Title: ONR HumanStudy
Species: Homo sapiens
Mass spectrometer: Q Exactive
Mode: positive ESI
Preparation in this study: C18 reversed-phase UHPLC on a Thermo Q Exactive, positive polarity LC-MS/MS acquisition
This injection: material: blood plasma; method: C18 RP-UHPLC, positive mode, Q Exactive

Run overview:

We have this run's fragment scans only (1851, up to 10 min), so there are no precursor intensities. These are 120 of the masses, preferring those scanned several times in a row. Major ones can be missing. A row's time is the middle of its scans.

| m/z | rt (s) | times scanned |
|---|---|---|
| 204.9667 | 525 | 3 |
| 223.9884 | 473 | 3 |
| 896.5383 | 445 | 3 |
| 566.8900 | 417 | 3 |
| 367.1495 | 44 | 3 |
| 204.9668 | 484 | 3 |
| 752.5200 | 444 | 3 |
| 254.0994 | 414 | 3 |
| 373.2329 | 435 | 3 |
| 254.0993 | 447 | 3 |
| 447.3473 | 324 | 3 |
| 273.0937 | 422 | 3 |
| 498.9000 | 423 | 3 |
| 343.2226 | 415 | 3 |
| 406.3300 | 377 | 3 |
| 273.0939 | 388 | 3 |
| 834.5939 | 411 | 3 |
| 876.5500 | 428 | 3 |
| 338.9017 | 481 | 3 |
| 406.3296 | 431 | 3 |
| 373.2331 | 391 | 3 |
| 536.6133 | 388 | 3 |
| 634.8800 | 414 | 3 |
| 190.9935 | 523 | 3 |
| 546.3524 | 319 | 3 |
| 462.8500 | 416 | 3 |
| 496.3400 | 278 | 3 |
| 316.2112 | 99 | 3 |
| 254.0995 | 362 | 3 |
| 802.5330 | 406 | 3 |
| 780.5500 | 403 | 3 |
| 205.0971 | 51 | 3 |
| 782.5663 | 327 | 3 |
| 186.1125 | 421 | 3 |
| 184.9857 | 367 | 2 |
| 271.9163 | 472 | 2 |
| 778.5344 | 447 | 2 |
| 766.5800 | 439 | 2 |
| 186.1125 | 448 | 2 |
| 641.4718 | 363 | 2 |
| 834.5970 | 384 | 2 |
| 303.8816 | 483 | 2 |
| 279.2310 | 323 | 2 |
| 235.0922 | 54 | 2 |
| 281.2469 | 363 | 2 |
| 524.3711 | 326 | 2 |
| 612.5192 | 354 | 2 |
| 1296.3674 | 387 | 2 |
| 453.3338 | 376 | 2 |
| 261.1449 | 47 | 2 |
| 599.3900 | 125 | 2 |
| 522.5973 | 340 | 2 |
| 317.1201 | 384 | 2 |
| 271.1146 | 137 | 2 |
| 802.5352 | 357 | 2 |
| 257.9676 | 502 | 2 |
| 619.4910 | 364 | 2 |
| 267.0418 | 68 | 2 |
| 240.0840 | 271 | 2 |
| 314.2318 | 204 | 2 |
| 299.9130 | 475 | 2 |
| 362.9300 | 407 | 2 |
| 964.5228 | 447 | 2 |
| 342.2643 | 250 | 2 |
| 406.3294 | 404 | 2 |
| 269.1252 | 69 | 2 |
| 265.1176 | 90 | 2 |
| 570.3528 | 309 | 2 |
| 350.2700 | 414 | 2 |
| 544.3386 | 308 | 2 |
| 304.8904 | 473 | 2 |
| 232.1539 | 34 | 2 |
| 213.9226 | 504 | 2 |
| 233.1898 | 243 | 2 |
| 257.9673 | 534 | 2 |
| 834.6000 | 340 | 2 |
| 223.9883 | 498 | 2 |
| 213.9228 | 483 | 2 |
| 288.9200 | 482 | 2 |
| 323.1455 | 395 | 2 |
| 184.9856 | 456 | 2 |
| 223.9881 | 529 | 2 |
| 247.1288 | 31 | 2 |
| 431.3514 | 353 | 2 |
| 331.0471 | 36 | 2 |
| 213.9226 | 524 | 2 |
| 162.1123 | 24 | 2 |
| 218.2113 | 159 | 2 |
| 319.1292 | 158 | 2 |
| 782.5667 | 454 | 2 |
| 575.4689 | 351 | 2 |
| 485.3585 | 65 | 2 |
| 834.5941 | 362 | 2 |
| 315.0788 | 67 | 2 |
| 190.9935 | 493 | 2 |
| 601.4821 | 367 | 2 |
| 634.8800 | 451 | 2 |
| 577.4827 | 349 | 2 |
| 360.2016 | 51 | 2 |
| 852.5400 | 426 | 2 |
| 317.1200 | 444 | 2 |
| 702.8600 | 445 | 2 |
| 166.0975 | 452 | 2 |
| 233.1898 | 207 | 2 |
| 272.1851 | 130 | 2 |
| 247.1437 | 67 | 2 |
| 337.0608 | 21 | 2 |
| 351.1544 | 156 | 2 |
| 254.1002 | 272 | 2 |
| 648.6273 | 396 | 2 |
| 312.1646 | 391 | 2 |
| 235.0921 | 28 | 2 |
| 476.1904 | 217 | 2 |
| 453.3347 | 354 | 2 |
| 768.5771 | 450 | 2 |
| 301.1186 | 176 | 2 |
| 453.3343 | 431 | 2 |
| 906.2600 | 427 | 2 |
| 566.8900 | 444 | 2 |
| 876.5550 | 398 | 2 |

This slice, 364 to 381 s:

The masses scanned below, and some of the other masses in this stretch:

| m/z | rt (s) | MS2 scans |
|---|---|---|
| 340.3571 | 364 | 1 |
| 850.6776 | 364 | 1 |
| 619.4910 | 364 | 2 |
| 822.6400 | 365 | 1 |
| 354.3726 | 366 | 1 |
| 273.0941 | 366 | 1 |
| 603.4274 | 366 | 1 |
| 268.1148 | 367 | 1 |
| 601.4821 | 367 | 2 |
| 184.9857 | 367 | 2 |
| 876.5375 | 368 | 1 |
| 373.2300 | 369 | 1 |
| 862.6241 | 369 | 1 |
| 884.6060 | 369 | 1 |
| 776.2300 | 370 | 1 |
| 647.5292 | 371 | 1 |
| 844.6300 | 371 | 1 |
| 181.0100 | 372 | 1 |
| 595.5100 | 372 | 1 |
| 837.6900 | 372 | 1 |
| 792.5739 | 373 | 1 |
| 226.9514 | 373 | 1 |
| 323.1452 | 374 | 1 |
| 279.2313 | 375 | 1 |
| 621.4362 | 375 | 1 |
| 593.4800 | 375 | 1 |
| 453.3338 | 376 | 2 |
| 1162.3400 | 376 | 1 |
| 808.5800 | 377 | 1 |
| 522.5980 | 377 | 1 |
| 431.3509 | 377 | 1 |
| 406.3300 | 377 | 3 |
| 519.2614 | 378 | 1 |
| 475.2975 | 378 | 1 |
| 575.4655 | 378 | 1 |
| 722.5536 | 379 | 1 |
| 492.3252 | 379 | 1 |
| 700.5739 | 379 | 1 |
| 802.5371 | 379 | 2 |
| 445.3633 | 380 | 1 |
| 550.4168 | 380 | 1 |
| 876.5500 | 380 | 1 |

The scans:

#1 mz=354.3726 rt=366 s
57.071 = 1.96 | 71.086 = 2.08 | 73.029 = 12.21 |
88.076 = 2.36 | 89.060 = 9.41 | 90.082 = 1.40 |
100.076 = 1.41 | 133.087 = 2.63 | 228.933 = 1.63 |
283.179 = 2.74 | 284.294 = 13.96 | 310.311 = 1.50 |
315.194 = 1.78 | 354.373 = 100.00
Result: Best ion formula, uncertain: C23H48NO+. This scan alone may not settle the call.

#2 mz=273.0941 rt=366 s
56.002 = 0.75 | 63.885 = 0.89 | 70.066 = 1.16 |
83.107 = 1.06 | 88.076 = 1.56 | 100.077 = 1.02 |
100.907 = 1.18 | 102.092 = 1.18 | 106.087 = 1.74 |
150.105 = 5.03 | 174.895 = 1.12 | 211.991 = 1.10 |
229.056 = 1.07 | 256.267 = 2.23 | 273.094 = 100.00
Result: Small ions: 70.066 C4H8N+. Possible markers: 70.066 (proline immonium).

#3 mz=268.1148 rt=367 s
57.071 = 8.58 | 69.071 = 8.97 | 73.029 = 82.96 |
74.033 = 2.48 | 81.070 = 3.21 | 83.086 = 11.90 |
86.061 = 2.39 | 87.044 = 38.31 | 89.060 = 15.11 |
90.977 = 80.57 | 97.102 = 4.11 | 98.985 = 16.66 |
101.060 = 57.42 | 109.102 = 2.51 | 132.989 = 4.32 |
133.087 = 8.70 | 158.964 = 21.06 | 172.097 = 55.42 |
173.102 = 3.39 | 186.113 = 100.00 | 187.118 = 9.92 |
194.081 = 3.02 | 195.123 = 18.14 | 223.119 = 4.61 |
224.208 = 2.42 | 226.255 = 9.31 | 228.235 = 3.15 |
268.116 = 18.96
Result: Small ions: 89.060 C4H9O2+, 87.044 C4H7O2+, 83.086 C6H11+, 73.029 C3H5O2+, 69.071 C5H9+, 57.071 C4H9+. Possible markers: 89.060 (polyethylene glycol unit).

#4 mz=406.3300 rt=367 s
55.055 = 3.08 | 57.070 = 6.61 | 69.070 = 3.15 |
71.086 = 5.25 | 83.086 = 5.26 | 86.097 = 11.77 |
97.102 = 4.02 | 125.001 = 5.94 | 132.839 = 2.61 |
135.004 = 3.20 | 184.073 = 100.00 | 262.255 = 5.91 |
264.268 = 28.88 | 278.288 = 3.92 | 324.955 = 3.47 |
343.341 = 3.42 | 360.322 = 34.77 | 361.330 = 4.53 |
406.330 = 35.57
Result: Small ions: 86.097 C5H12N+, 83.086 C6H11+, 71.086 C5H11+, 57.070 C4H9+.

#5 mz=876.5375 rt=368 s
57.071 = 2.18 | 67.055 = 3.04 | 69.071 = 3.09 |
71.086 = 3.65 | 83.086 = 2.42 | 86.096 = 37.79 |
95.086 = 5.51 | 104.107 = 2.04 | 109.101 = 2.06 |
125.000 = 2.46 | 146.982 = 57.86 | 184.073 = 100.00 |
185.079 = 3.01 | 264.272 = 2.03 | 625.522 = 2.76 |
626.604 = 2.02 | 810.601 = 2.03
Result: Small ions: 95.086 C7H11+, 86.096 C5H12N+.

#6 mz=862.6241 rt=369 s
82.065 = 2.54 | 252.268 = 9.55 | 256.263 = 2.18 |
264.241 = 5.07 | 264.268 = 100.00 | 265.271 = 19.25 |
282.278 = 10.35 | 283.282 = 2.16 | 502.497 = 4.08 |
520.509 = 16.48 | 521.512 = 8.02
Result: C46H87NO13, seen as [M+H]+: Hex2Cer 18:1;O2/16:0. Compound class: dihexosylceramide.
Assigned peaks: 520.509 = C34H66NO2+ | 502.497 = C34H64NO+ | 282.278 = C18H36NO+ | 264.268 = C18H34N+ | 256.263 = C16H34NO+ | 252.268 = C17H34N+ | 82.065 = C5H8N+

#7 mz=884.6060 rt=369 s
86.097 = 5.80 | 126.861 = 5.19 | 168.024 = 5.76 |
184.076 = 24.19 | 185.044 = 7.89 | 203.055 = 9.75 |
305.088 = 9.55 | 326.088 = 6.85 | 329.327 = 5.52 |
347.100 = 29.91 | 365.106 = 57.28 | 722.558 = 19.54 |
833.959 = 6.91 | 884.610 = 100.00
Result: Comes out with scan 6, and the two masses fit one molecule, C46H87NO13, as [M+H]+ there and [M+Na]+ here. Without that clue: Mass differences fit C6H10O5 to 722.558. Small ions: 86.097 C5H12N+.

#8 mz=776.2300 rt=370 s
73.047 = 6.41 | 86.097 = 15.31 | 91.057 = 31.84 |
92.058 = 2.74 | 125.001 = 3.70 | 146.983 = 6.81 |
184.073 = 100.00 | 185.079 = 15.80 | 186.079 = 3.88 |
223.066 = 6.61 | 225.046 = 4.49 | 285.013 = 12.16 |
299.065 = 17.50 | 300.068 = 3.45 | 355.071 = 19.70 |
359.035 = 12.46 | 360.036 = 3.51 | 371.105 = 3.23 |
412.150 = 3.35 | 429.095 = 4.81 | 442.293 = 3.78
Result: Reads as siloxane background ion. Estimated probability 0.95.

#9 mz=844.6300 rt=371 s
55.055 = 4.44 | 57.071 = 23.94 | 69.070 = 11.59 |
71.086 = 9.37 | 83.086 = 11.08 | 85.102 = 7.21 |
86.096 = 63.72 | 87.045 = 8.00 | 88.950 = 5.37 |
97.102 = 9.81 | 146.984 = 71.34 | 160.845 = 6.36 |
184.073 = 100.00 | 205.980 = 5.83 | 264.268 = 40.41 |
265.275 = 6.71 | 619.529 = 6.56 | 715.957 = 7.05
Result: Small ions: 97.102 C7H13+, 87.045 C4H7O2+, 86.096 C5H12N+, 85.102 C6H13+, 83.086 C6H11+, 71.086 C5H11+, 69.070 C5H9+, 57.071 C4H9+.

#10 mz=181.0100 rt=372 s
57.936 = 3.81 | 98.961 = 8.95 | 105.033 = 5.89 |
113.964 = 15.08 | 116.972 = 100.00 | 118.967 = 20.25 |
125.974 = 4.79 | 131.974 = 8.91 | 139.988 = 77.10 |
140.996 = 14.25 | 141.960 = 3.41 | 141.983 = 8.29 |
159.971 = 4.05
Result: Reads as inorganic or metal-containing ion. This scan alone may not settle the call. Estimated probability 0.65.

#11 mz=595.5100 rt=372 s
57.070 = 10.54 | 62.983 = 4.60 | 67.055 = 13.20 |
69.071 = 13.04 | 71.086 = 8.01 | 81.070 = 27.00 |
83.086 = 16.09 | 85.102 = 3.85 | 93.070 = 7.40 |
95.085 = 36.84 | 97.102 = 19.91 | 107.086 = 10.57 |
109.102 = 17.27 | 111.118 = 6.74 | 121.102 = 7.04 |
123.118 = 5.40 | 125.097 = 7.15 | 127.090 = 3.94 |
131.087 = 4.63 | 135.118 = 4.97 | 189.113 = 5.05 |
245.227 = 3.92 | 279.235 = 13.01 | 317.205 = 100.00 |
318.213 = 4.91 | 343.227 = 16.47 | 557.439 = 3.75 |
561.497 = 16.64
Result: Small ions: 123.118 C9H15+, 121.102 C9H13+, 111.118 C8H15+, 109.102 C8H13+, 107.086 C8H11+, 97.102 C7H13+, 95.085 C7H11+, 93.070 C7H9+, 83.086 C6H11+, 81.070 C6H9+, 71.086 C5H11+, 69.071 C5H9+, 67.055 C5H7+, 57.070 C4H9+.

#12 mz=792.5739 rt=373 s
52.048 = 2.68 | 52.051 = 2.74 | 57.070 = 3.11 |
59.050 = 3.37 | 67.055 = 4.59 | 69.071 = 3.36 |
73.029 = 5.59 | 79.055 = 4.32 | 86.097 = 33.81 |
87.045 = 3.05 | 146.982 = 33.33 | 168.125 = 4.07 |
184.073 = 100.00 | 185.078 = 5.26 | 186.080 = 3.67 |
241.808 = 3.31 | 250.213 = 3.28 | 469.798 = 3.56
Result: Best ion formula, uncertain: C42H83NO10P+. Estimated probability 0.50.
Assigned peaks: 184.073 = C5H15NO4P+ | 86.097 = C5H12N+ | 79.055 = C6H7+ | 73.029 = C3H5O2+ | 67.055 = C5H7+

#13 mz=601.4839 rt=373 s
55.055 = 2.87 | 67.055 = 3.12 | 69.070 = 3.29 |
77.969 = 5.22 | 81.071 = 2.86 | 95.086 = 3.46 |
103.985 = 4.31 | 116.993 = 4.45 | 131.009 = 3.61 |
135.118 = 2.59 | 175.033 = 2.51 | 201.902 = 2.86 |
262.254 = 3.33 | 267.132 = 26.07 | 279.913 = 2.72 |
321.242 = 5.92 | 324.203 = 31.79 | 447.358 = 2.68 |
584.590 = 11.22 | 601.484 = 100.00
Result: Small ions: 135.118 C10H15+, 95.086 C7H11+, 81.071 C6H9+, 69.070 C5H9+, 67.055 C5H7+, 55.055 C4H7+.

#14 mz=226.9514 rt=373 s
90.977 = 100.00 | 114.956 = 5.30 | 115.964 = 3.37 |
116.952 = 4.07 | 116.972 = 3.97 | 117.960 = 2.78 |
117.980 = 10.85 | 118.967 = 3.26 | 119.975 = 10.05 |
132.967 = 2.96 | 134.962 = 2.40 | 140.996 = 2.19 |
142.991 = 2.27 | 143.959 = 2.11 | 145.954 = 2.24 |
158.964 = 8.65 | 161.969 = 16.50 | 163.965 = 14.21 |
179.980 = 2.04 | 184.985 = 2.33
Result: Reads as salt cluster ion. Estimated probability 0.80.

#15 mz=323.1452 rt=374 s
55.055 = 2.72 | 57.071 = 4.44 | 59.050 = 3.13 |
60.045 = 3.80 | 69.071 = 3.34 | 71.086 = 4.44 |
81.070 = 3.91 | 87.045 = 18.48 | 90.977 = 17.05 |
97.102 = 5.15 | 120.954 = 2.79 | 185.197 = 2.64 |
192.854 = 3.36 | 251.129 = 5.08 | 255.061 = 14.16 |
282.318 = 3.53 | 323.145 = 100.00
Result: Small ions: 97.102 C7H13+, 87.045 C4H7O2+, 81.070 C6H9+, 71.086 C5H11+, 69.071 C5H9+, 60.045 C2H6NO+, 59.050 C3H7O+, 57.071 C4H9+, 55.055 C4H7+.

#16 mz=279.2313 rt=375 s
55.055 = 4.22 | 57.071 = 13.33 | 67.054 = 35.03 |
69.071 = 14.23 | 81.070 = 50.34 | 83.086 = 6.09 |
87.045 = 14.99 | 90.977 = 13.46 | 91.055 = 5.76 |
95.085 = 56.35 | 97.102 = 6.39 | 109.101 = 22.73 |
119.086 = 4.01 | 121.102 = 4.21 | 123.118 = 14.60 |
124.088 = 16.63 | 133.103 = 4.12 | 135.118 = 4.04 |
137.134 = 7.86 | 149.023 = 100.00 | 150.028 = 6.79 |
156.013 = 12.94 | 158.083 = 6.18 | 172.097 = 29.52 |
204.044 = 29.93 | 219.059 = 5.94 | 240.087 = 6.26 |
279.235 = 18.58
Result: The ion is C18H31O2+. Estimated probability 1.00. Likely class: Fatty Acyls.
Assigned peaks: 121.102 = C9H13+ | 119.086 = C9H11+ | 109.101 = C8H13+ | 97.102 = C7H13+ | 95.085 = C7H11+ | 91.055 = C7H7+ | 87.045 = C4H7O2+ | 83.086 = C6H11+ | 81.070 = C6H9+ | 69.071 = C5H9+ | 67.054 = C5H7+ | 57.071 = C4H9+ | 55.055 = C4H7+

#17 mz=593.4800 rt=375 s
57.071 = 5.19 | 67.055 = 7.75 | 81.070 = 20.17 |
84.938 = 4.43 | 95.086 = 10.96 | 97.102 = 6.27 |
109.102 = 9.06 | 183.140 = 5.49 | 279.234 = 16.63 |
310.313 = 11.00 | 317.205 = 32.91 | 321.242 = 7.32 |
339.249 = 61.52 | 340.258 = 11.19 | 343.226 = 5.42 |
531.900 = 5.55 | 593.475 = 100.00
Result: Small ions: 109.102 C8H13+, 97.102 C7H13+, 95.086 C7H11+, 81.070 C6H9+, 67.055 C5H7+, 57.071 C4H9+.

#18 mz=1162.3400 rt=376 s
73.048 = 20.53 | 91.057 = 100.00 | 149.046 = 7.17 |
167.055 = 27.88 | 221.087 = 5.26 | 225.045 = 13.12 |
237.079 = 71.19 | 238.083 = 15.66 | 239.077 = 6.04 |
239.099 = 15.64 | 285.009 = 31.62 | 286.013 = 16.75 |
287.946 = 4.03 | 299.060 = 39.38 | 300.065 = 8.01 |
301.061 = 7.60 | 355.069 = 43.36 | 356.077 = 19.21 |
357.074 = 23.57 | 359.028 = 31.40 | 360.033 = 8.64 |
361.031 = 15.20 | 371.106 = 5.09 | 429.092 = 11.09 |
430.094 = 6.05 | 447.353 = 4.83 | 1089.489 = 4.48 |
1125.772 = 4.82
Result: Reads as siloxane background ion. Estimated probability 0.95.

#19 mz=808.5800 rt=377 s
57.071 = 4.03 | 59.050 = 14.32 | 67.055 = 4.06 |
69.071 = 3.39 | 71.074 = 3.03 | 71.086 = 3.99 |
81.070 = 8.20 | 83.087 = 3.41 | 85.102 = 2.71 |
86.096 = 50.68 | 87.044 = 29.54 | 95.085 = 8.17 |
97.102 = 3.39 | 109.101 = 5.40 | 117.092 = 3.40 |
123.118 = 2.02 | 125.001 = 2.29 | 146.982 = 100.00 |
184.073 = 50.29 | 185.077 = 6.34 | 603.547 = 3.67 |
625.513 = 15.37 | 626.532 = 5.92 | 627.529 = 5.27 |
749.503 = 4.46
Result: A weak lead: PC 36:2, C44H84NO8P, [M+Na]+. This scan alone may not settle the call. Estimated probability 0.60.
Assigned peaks: 146.982 = C2H5NaO4P+ | 109.101 = C8H13+ | 95.085 = C7H11+ | 87.044 = C4H7O2+ | 86.096 = C5H12N+ | 81.070 = C6H9+ | 67.055 = C5H7+ | 59.050 = C3H7O+ | 57.071 = C4H9+

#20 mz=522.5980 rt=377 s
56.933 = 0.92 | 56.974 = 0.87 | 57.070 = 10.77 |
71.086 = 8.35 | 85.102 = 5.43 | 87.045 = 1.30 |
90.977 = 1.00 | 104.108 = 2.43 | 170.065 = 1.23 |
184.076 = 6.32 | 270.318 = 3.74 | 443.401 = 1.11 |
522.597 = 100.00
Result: Small ions: 104.108 C5H14NO+, 87.045 C4H7O2+, 85.102 C6H13+, 71.086 C5H11+, 57.070 C4H9+. Possible markers: 104.108 (choline).

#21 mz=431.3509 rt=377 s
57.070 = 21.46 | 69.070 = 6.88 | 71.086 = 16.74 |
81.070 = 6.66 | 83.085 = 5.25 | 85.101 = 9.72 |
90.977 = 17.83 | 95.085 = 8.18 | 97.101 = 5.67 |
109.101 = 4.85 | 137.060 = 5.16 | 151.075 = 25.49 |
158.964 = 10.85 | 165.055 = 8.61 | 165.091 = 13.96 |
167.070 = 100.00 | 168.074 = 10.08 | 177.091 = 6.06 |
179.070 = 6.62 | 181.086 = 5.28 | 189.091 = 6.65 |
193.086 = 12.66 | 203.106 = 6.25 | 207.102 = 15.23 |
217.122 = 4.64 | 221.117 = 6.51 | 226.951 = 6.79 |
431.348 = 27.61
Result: C28H47O3+; most likely C28H46O3 as [M+H]+. No structure assigned. Estimated probability 0.75. Likely class: Prenol lipids.
Assigned peaks: 431.348 = precursor | 221.117 = C13H17O3+ | 217.122 = C14H17O2+ | 207.102 = C12H15O3+ | 203.106 = C13H15O2+ | 193.086 = C11H13O3+ | 189.091 = C12H13O2+ | 181.086 = C10H13O3+ | 179.070 = C10H11O3+ | 177.091 = C11H13O2+ | 167.070 = C9H11O3+ | 165.091 = C10H13O2+ | 165.055 = C9H9O3+ | 151.075 = C9H11O2+ | 137.060 = C8H9O2+ | 109.101 = C8H13+ | 97.101 = C7H13+ | 95.085 = C7H11+ | 85.101 = C6H13+ | 83.085 = C6H11+ | 81.070 = C6H9+ | 71.086 = C5H11+ | 69.070 = C5H9+ | 57.070 = C4H9+
Structure candidates for C28H46O3 [M+H]+, most likely first: CC(=CCC1=C(O)C(C)=C(C)C(=O)C1=O)CCCC(C)CCCC(C)CCCC(C)C (0.25) | CC1=C(C)C2=C(CCC(C)(CCCC(C)CCCC(C)CCCC(C)C)O2)C(=O)C1=O (0.19) | 2-hexadecyl-2,7,8-trimethyl-3,4-dihydrochromene-5,6-dione, CCCCCCCCCCCCCCCCC1(C)CCC2=C(O1)C(C)=C(C)C(=O)C2=O (0.03) | something else (0.53)

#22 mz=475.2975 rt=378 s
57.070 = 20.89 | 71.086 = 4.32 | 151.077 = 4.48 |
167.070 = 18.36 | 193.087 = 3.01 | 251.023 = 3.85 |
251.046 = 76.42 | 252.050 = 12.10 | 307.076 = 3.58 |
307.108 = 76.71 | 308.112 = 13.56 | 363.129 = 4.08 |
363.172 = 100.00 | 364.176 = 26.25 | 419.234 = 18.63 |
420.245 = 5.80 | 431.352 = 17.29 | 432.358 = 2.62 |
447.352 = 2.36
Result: C28H44O4P+; most likely C28H43O4P as [M+H]+. No structure assigned. Estimated probability 0.88. Likely class: Organic phosphoric acids and derivatives.
Assigned peaks: 419.234 = C24H36O4P+ (loss of C4H8) | 363.172 = C20H28O4P+ | 307.108 = C16H20O4P+ | 251.046 = C12H12O4P+ | 71.086 = C5H11+ | 57.070 = C4H9+

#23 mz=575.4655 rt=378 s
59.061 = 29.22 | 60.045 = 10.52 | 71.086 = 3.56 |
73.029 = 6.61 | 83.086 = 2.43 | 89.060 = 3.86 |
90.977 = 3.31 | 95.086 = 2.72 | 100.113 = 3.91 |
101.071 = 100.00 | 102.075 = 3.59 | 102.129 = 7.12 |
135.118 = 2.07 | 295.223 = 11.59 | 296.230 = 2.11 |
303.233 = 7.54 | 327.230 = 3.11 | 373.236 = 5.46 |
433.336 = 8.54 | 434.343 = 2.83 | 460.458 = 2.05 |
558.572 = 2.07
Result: Small ions: 102.129 C6H16N+, 101.071 C4H9N2O+, 73.029 C3H5O2+, 60.045 C2H6NO+, 59.061 C2H7N2+.

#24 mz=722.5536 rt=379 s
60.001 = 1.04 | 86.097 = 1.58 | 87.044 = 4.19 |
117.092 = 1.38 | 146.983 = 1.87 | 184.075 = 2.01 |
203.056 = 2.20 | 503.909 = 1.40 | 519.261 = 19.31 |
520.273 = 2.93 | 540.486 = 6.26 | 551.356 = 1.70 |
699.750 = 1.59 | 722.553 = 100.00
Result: Best ion formula, uncertain: C42H76NO8+. This scan alone may not settle the call.

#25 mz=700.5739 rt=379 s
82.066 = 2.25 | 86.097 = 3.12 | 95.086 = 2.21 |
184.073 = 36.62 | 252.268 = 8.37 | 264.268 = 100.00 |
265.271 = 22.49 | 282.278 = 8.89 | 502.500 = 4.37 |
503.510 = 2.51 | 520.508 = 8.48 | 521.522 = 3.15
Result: Level 3: HexCer 18:1;O2/16:0 | C40H77NO8 | [M+H]+. Double-bond positions are not determined.
Assigned peaks: 520.508 = C34H66NO2+ | 502.500 = C34H64NO+ | 282.278 = C18H36NO+ | 264.268 = C18H34N+ | 252.268 = C17H34N+

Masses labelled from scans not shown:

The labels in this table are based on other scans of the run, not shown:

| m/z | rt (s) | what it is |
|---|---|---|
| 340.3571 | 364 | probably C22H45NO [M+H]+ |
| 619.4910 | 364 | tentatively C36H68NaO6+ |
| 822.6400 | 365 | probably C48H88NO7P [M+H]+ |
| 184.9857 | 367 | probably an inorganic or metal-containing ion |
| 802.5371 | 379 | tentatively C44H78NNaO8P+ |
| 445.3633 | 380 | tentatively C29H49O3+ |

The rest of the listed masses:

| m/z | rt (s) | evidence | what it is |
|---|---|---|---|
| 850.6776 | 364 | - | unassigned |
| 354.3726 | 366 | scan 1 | tentatively C23H48NO+ |
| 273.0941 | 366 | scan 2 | unassigned |
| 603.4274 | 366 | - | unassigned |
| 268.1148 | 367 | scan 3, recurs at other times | unassigned (perhaps background, or a peak's tail) |
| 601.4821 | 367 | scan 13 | unassigned |
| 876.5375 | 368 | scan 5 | unassigned |
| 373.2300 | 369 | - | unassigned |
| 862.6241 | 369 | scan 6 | putatively Hex2Cer 18:1;O2/16:0, C46H87NO13 [M+H]+ |
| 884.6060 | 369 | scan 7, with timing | probably [M+Na]+ of the molecule that gives 862.6241 (putatively Hex2Cer 18:1;O2/16:0) |
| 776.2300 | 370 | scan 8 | probably a siloxane background ion |
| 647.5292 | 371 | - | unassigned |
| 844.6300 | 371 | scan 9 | unassigned |
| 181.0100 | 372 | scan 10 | probably an inorganic or metal-containing ion |
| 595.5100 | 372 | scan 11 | unassigned |
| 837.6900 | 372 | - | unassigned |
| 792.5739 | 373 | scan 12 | tentatively C42H83NO10P+ |
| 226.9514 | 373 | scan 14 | probably a salt cluster ion |
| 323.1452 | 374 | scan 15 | unassigned |
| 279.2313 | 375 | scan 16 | C18H31O2+ |
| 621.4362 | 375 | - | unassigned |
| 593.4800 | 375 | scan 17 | unassigned |
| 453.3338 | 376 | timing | probably [M+Na]+ of the molecule that gives 431.3509 (C28H46O3) |
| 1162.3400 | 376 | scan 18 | probably a siloxane background ion |
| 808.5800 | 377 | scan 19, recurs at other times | tentatively PC 36:2, C44H84NO8P [M+Na]+ (perhaps background, or a peak's tail) |
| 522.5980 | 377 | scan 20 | unassigned |
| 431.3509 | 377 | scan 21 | probably C28H46O3 [M+H]+ |
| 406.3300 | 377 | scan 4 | unassigned |
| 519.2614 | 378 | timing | probably [M+2Na-H]+ of the molecule that gives 475.2975 (C28H43O4P) |
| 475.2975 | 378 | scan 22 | probably C28H43O4P [M+H]+ |
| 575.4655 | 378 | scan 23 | unassigned |
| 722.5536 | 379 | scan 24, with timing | tentatively C42H76NO8+, though it may just be [M+Na]+ of the molecule that gives 700.5739 (HexCer 18:1;O2/16:0) |
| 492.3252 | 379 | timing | probably [M+NH4]+ of the molecule that gives 475.2975 (C28H43O4P) |
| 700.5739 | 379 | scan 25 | HexCer 18:1;O2/16:0, C40H77NO8 [M+H]+ |
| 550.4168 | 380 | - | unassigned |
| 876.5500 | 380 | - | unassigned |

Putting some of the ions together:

- At 369 s, 2 masses probably come from one molecule, putatively Hex2Cer 18:1;O2/16:0 (C46H87NO13): 862.6241 [M+H]+ and 884.6060 [M+Na]+.
- At 377 s, 2 masses probably come from one molecule, C28H46O3: 431.3509 [M+H]+ and 453.3338 [M+Na]+.
- At 378 s, 3 masses probably come from one molecule, C28H43O4P: 475.2975 [M+H]+, 492.3252 [M+NH4]+ and 519.2614 [M+2Na-H]+.